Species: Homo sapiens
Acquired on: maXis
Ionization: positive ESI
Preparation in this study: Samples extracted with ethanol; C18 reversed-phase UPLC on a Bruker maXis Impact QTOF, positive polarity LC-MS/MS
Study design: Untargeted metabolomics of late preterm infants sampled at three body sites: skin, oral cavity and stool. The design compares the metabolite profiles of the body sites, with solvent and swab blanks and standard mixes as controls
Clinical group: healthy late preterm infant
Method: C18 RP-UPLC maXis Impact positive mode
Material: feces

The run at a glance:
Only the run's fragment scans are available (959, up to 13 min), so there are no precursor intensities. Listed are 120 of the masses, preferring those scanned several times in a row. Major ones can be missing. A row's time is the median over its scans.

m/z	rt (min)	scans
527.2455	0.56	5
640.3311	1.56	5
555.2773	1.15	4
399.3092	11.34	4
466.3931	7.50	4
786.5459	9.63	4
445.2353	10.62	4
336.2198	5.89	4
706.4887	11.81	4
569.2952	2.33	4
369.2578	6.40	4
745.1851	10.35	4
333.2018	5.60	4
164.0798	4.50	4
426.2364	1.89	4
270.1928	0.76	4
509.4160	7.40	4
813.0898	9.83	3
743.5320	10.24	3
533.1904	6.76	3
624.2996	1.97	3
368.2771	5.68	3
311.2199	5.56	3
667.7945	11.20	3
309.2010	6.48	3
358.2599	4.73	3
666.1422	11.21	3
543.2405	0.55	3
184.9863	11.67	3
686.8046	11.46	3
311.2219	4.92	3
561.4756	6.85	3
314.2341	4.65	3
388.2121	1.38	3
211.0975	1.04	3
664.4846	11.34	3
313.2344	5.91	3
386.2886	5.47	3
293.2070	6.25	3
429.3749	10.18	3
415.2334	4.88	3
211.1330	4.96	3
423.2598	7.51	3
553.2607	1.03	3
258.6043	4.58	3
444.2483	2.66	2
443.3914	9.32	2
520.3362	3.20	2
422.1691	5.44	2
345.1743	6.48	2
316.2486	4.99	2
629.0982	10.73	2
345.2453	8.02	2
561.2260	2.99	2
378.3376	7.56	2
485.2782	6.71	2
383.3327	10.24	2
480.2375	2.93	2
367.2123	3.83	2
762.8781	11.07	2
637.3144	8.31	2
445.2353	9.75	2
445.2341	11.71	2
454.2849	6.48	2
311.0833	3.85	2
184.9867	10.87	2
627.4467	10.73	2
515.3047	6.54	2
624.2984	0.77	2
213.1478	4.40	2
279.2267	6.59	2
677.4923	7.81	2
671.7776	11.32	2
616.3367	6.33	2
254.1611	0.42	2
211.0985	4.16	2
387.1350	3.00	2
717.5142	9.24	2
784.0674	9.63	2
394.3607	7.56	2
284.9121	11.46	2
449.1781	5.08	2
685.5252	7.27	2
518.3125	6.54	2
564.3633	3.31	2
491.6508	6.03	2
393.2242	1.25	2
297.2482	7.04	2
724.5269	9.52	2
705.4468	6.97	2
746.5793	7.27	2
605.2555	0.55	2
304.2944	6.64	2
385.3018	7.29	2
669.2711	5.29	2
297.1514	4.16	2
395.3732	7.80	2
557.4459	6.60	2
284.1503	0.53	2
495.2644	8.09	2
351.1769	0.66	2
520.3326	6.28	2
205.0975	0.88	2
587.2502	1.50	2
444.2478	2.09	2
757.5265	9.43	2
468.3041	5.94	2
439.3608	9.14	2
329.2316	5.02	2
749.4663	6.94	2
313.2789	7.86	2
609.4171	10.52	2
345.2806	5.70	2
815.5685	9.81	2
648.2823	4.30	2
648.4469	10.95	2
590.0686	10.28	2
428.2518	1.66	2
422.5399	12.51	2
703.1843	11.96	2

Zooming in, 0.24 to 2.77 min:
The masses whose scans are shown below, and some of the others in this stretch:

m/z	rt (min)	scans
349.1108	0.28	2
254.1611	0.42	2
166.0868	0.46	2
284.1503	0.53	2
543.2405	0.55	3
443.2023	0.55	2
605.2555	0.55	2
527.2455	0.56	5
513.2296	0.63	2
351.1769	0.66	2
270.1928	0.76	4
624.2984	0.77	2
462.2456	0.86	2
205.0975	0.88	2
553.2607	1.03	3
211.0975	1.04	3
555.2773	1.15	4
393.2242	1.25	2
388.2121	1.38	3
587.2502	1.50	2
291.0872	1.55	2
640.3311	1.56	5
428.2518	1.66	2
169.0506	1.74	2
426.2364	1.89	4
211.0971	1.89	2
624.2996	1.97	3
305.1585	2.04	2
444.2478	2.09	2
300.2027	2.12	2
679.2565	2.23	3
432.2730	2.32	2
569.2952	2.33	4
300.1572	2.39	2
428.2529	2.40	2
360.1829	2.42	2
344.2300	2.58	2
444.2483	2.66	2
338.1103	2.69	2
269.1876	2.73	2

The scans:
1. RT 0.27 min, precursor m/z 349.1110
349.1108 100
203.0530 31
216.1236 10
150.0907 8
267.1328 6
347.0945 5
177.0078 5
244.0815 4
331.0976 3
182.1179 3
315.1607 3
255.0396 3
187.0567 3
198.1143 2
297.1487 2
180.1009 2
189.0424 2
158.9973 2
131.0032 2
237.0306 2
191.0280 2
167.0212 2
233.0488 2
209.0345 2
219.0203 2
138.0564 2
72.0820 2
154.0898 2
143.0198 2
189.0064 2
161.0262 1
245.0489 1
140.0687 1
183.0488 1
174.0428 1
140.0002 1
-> Precursor loses C6H10O4 to 203.0530. Small ions: 72.0820 C4H10N+.

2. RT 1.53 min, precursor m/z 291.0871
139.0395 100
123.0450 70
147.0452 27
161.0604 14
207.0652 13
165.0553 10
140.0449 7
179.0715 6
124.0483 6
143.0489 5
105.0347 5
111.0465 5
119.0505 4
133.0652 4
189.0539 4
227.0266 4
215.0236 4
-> Level 2: epicatechin | C15H14O6 | [M+H]+ | Oc1cc(O)c2c(c1)OC(c1ccc(O)c(O)c1)C(O)C2 Alternative with the same formula: 3`,4,4`,5,7-Pentahydroxyflavan (Oc1cc(O)c2c(c1)OC(c1ccc(O)c(O)c1)CC2O).
Peaks: 119.0505 = C8H7O+ | 123.0450 = C7H7O2+ | 139.0395 = C7H7O3+ | 143.0489 = C10H7O+ | 147.0452 = C9H7O2+ | 161.0604 = C10H9O2+ | 165.0553 = C9H9O3+ | 179.0715 = C10H11O3+ | 189.0539 = C11H9O3+ | 207.0652 = C11H11O4+ (loss of C4H4O2)

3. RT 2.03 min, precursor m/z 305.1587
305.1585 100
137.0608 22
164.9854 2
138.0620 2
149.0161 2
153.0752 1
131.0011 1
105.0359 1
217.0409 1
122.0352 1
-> Likely Hexaethylene glycol, OCCOCCOCCOCCOCCOCCO (C12H26O7, [M+Na]+). This ion alone may not settle the call. Confidence 0.78.
Peaks: 137.0608 = C8H9O2+ | 153.0752 = C5H13O5+ | 305.1585 = precursor

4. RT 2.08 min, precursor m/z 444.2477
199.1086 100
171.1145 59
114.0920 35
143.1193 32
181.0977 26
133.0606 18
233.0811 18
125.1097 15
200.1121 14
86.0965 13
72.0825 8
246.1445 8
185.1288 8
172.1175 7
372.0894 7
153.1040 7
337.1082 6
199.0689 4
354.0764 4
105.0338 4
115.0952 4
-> Likely formula C19H33N5O7 ([M+H]+, ion C19H34N5O7+). Confidence 0.82.
Peaks: 72.0825 = C4H10N+ | 86.0965 = C5H12N+ | 114.0920 = C6H12NO+ | 133.0606 = C4H9N2O3+ | 143.1193 = C7H15N2O+ | 153.1040 = C8H13N2O+ | 171.1145 = C8H15N2O2+ | 181.0977 = C9H13N2O2+ | 185.1288 = C9H17N2O2+ | 199.1086 = C9H15N2O3+ | 233.0811 = C13H13O4+ | 246.1445 = C10H20N3O4+

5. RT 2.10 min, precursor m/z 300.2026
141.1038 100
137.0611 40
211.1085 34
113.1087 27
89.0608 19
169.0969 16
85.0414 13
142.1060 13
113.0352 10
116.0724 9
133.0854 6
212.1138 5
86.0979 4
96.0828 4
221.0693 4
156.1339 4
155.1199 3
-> Comes out with scan 3, and together they fit one molecule, C12H26O7, as [M+Na]+ there and [M+NH4]+ here. So this ion is probably C12H30NO7+.

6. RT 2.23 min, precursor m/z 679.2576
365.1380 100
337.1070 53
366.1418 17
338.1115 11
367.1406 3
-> Ranked ion formulas (unconfirmed): C40H39O10+, score 0.20; C33H43O15+, score 0.08.

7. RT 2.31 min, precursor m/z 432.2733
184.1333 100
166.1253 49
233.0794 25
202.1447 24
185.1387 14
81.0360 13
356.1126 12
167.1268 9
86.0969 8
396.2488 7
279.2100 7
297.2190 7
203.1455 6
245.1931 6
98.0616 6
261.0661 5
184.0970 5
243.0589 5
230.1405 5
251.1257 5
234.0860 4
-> Small ions: 98.0616 C5H8NO+, 86.0969 C5H12N+.

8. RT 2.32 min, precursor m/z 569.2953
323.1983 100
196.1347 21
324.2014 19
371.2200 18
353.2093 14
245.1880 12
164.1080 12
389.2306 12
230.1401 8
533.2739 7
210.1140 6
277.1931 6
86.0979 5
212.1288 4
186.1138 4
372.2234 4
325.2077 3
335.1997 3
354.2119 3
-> Precursor loses C6H12O6 to 389.2306, C12H20O10 to 245.1880.

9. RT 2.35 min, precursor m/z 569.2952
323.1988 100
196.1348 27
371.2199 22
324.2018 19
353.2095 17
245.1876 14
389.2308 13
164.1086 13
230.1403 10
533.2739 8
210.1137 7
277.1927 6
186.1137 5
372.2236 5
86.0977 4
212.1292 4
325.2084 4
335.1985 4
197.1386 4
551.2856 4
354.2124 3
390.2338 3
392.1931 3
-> Precursor loses C6H12O6 to 389.2308, C12H20O10 to 245.1876.

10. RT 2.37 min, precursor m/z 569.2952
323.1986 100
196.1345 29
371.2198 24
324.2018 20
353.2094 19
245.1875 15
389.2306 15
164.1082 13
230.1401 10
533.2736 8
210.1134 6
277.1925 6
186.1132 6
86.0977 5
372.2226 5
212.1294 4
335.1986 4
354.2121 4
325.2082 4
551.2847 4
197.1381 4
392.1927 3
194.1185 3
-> Precursor loses C6H12O6 to 389.2306, C12H20O10 to 245.1875. Small ions: 86.0977 C5H12N+. Ranked ion formulas (unconfirmed): C24H45N2O13+, score 0.19.

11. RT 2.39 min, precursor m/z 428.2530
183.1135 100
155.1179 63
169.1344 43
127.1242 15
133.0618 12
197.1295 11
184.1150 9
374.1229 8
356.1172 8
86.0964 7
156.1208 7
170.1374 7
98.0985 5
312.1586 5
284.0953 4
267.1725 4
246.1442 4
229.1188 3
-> Likely formula C19H33N5O6 ([M+H]+, ion C19H34N5O6+). Confidence 0.89. Class: Carboxylic acids and derivatives.
Peaks: 86.0964 = C5H12N+ | 127.1242 = C7H15N2+ | 133.0618 = C4H9N2O3+ | 155.1179 = C8H15N2O+ | 169.1344 = C9H17N2O+ | 183.1135 = C9H15N2O2+ | 197.1295 = C10H17N2O2+ | 312.1586 = C14H22N3O5+

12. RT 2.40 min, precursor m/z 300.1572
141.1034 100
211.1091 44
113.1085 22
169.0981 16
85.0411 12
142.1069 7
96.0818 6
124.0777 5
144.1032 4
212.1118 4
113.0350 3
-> Likely formula C13H21N3O5 ([M+H]+, ion C13H22N3O5+). Confidence 0.73. Class: Carboxylic acids and derivatives.
Peaks: 85.0411 = C3H5N2O+ | 96.0818 = C6H10N+ | 113.1085 = C6H13N2+ | 124.0777 = C7H10NO+ | 141.1034 = C7H13N2O+ | 144.1032 = C7H14NO2+ | 169.0981 = C8H13N2O2+ | 211.1091 = C10H15N2O3+ (loss of C3H7NO2)

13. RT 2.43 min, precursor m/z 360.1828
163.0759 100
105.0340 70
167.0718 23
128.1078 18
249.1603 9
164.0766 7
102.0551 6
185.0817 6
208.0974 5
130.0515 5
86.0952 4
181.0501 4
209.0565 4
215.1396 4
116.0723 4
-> Tentatively Di(propylene glycol) dibenzoate, CC(COCC(C)OC(=O)c1ccccc1)OC(=O)c1ccccc1 (C20H22O5, [M+NH4]+). Confidence 0.60. Class: Benzene and substituted derivatives.
Structure candidates for C20H22O5 [M+NH4]+, most likely first: Di(propylene glycol) dibenzoate, CC(COCC(C)OC(=O)c1ccccc1)OC(=O)c1ccccc1: 60% | 2-(2-benzoyloxypropoxy)propyl benzoate, CC(COC(=O)c1ccccc1)OCC(C)OC(=O)c1ccccc1: 14% | 2-(1-benzoyloxypropan-2-yloxy)propyl benzoate, CC(COC(=O)c1ccccc1)OC(C)COC(=O)c1ccccc1: 6% | 3-(3-benzoyloxypropoxy)propyl benzoate, O=C(OCCCOCCCOC(=O)c1ccccc1)c1ccccc1: 4% | none of these: 16%
Peaks: 105.0340 = C7H5O+ | 163.0759 = C10H11O2+ | 167.0718 = C9H11O3+ | 181.0501 = C9H9O4+ | 185.0817 = C9H13O4+ | 208.0974 = C11H14NO3+

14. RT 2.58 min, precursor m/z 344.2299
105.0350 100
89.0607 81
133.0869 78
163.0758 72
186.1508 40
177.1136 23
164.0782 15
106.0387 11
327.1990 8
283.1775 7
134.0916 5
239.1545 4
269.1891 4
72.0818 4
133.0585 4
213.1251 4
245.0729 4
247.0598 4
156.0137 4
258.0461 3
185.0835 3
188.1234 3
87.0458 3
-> The ion is C14H34NO8+. Confidence 0.99. Class: Organooxygen compounds.
Peaks: 89.0607 = C4H9O2+ | 105.0350 = C7H5O+ | 133.0869 = C6H13O3+ | 163.0758 = C10H11O2+ | 177.1136 = C8H17O4+ | 186.1508 = C10H20NO2+ | 283.1775 = C12H27O7+ (loss of C2H7NO)

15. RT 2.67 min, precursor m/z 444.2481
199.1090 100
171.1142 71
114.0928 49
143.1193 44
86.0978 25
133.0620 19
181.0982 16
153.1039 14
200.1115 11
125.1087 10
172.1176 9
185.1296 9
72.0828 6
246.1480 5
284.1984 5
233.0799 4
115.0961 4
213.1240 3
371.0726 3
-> Likely formula C19H33N5O7 ([M+H]+, ion C19H34N5O7+). Confidence 0.82.
Peaks: 86.0978 = C5H12N+ | 114.0928 = C6H12NO+ | 125.1087 = C7H13N2+ | 133.0620 = C4H9N2O3+ | 143.1193 = C7H15N2O+ | 153.1039 = C8H13N2O+ | 171.1142 = C8H15N2O2+ | 181.0982 = C9H13N2O2+ | 185.1296 = C9H17N2O2+ | 199.1090 = C9H15N2O3+ | 233.0799 = C8H13N2O6+ | 284.1984 = C14H26N3O3+

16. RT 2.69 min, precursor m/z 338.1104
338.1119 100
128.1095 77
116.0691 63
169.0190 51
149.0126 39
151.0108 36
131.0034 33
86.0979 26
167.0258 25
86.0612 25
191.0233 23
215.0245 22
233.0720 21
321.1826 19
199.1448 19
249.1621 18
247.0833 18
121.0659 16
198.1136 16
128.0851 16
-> Small ions: 86.0979 C5H12N+, 86.0612 C4H8NO+. Often a marker: 86.0979 (leucine or isoleucine immonium); isomers are possible.

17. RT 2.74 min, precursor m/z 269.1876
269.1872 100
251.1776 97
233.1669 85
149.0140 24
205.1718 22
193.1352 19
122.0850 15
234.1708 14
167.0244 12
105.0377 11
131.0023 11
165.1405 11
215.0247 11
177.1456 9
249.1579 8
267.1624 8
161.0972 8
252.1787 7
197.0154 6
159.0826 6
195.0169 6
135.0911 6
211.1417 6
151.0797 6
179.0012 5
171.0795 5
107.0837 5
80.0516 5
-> The ion is C14H25N2O3+. A better scan would help confirm this. Confidence 0.95.
Peaks: 135.0911 = C8H11N2+ | 159.0826 = C11H11O+ | 161.0972 = C11H13O+ | 165.1405 = C10H17N2+ | 193.1352 = C11H17N2O+ (loss of C3H8O2) | 205.1718 = C13H21N2+ (loss of CH2O2 + H2O) | 233.1669 = C14H21N2O+ (loss of 2 H2O) | 251.1776 = C14H23N2O2+ (loss of H2O) | 269.1872 = precursor

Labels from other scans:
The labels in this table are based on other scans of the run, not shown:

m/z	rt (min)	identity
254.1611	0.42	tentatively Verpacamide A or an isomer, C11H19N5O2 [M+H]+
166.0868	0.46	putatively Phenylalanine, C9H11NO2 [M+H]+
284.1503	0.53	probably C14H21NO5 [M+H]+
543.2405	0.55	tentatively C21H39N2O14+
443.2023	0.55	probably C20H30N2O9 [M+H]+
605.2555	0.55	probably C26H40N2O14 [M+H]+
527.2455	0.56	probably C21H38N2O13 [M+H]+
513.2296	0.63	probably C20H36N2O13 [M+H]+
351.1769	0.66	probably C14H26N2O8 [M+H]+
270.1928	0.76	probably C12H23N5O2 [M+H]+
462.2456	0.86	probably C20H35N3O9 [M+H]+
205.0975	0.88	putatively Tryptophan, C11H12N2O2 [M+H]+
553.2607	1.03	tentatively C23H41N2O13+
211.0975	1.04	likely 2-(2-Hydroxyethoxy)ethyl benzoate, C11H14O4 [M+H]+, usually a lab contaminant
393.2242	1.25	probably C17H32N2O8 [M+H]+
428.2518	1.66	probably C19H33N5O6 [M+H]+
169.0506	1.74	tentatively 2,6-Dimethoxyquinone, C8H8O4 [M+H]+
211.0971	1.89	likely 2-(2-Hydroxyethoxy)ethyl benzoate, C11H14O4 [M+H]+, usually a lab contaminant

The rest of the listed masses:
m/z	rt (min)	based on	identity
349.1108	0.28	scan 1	unknown
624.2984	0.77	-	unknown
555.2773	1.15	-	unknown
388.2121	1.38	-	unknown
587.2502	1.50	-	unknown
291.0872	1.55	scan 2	putatively epicatechin or an isomer, C15H14O6 [M+H]+
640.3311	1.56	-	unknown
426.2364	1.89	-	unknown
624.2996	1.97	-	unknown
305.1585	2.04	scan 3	likely Hexaethylene glycol, C12H26O7 [M+Na]+, usually a lab contaminant
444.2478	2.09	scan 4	probably C19H33N5O7 [M+H]+
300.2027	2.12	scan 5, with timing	probably [M+NH4]+ of the molecule that gives 305.1585 (likely Hexaethylene glycol), usually a lab contaminant
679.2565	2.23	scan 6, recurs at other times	unknown (perhaps background, or a peak's tail)
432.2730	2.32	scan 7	unknown
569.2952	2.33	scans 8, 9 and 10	unknown
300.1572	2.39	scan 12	probably C13H21N3O5 [M+H]+
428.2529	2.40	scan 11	probably C19H33N5O6 [M+H]+
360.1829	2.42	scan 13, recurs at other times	tentatively Di(propylene glycol) dibenzoate, C20H22O5 [M+NH4]+, usually a lab contaminant (perhaps background, or a peak's tail)
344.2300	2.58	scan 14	C14H34NO8+
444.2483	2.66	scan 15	probably C19H33N5O7 [M+H]+
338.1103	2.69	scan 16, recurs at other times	unknown (perhaps background, or a peak's tail)
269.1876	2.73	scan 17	probably C14H25N2O3+

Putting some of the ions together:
- At 2.04 min, 2 masses probably come from one molecule, likely Hexaethylene glycol (C12H26O7), usually a lab contaminant: 305.1585 [M+Na]+ and 300.2027 [M+NH4]+.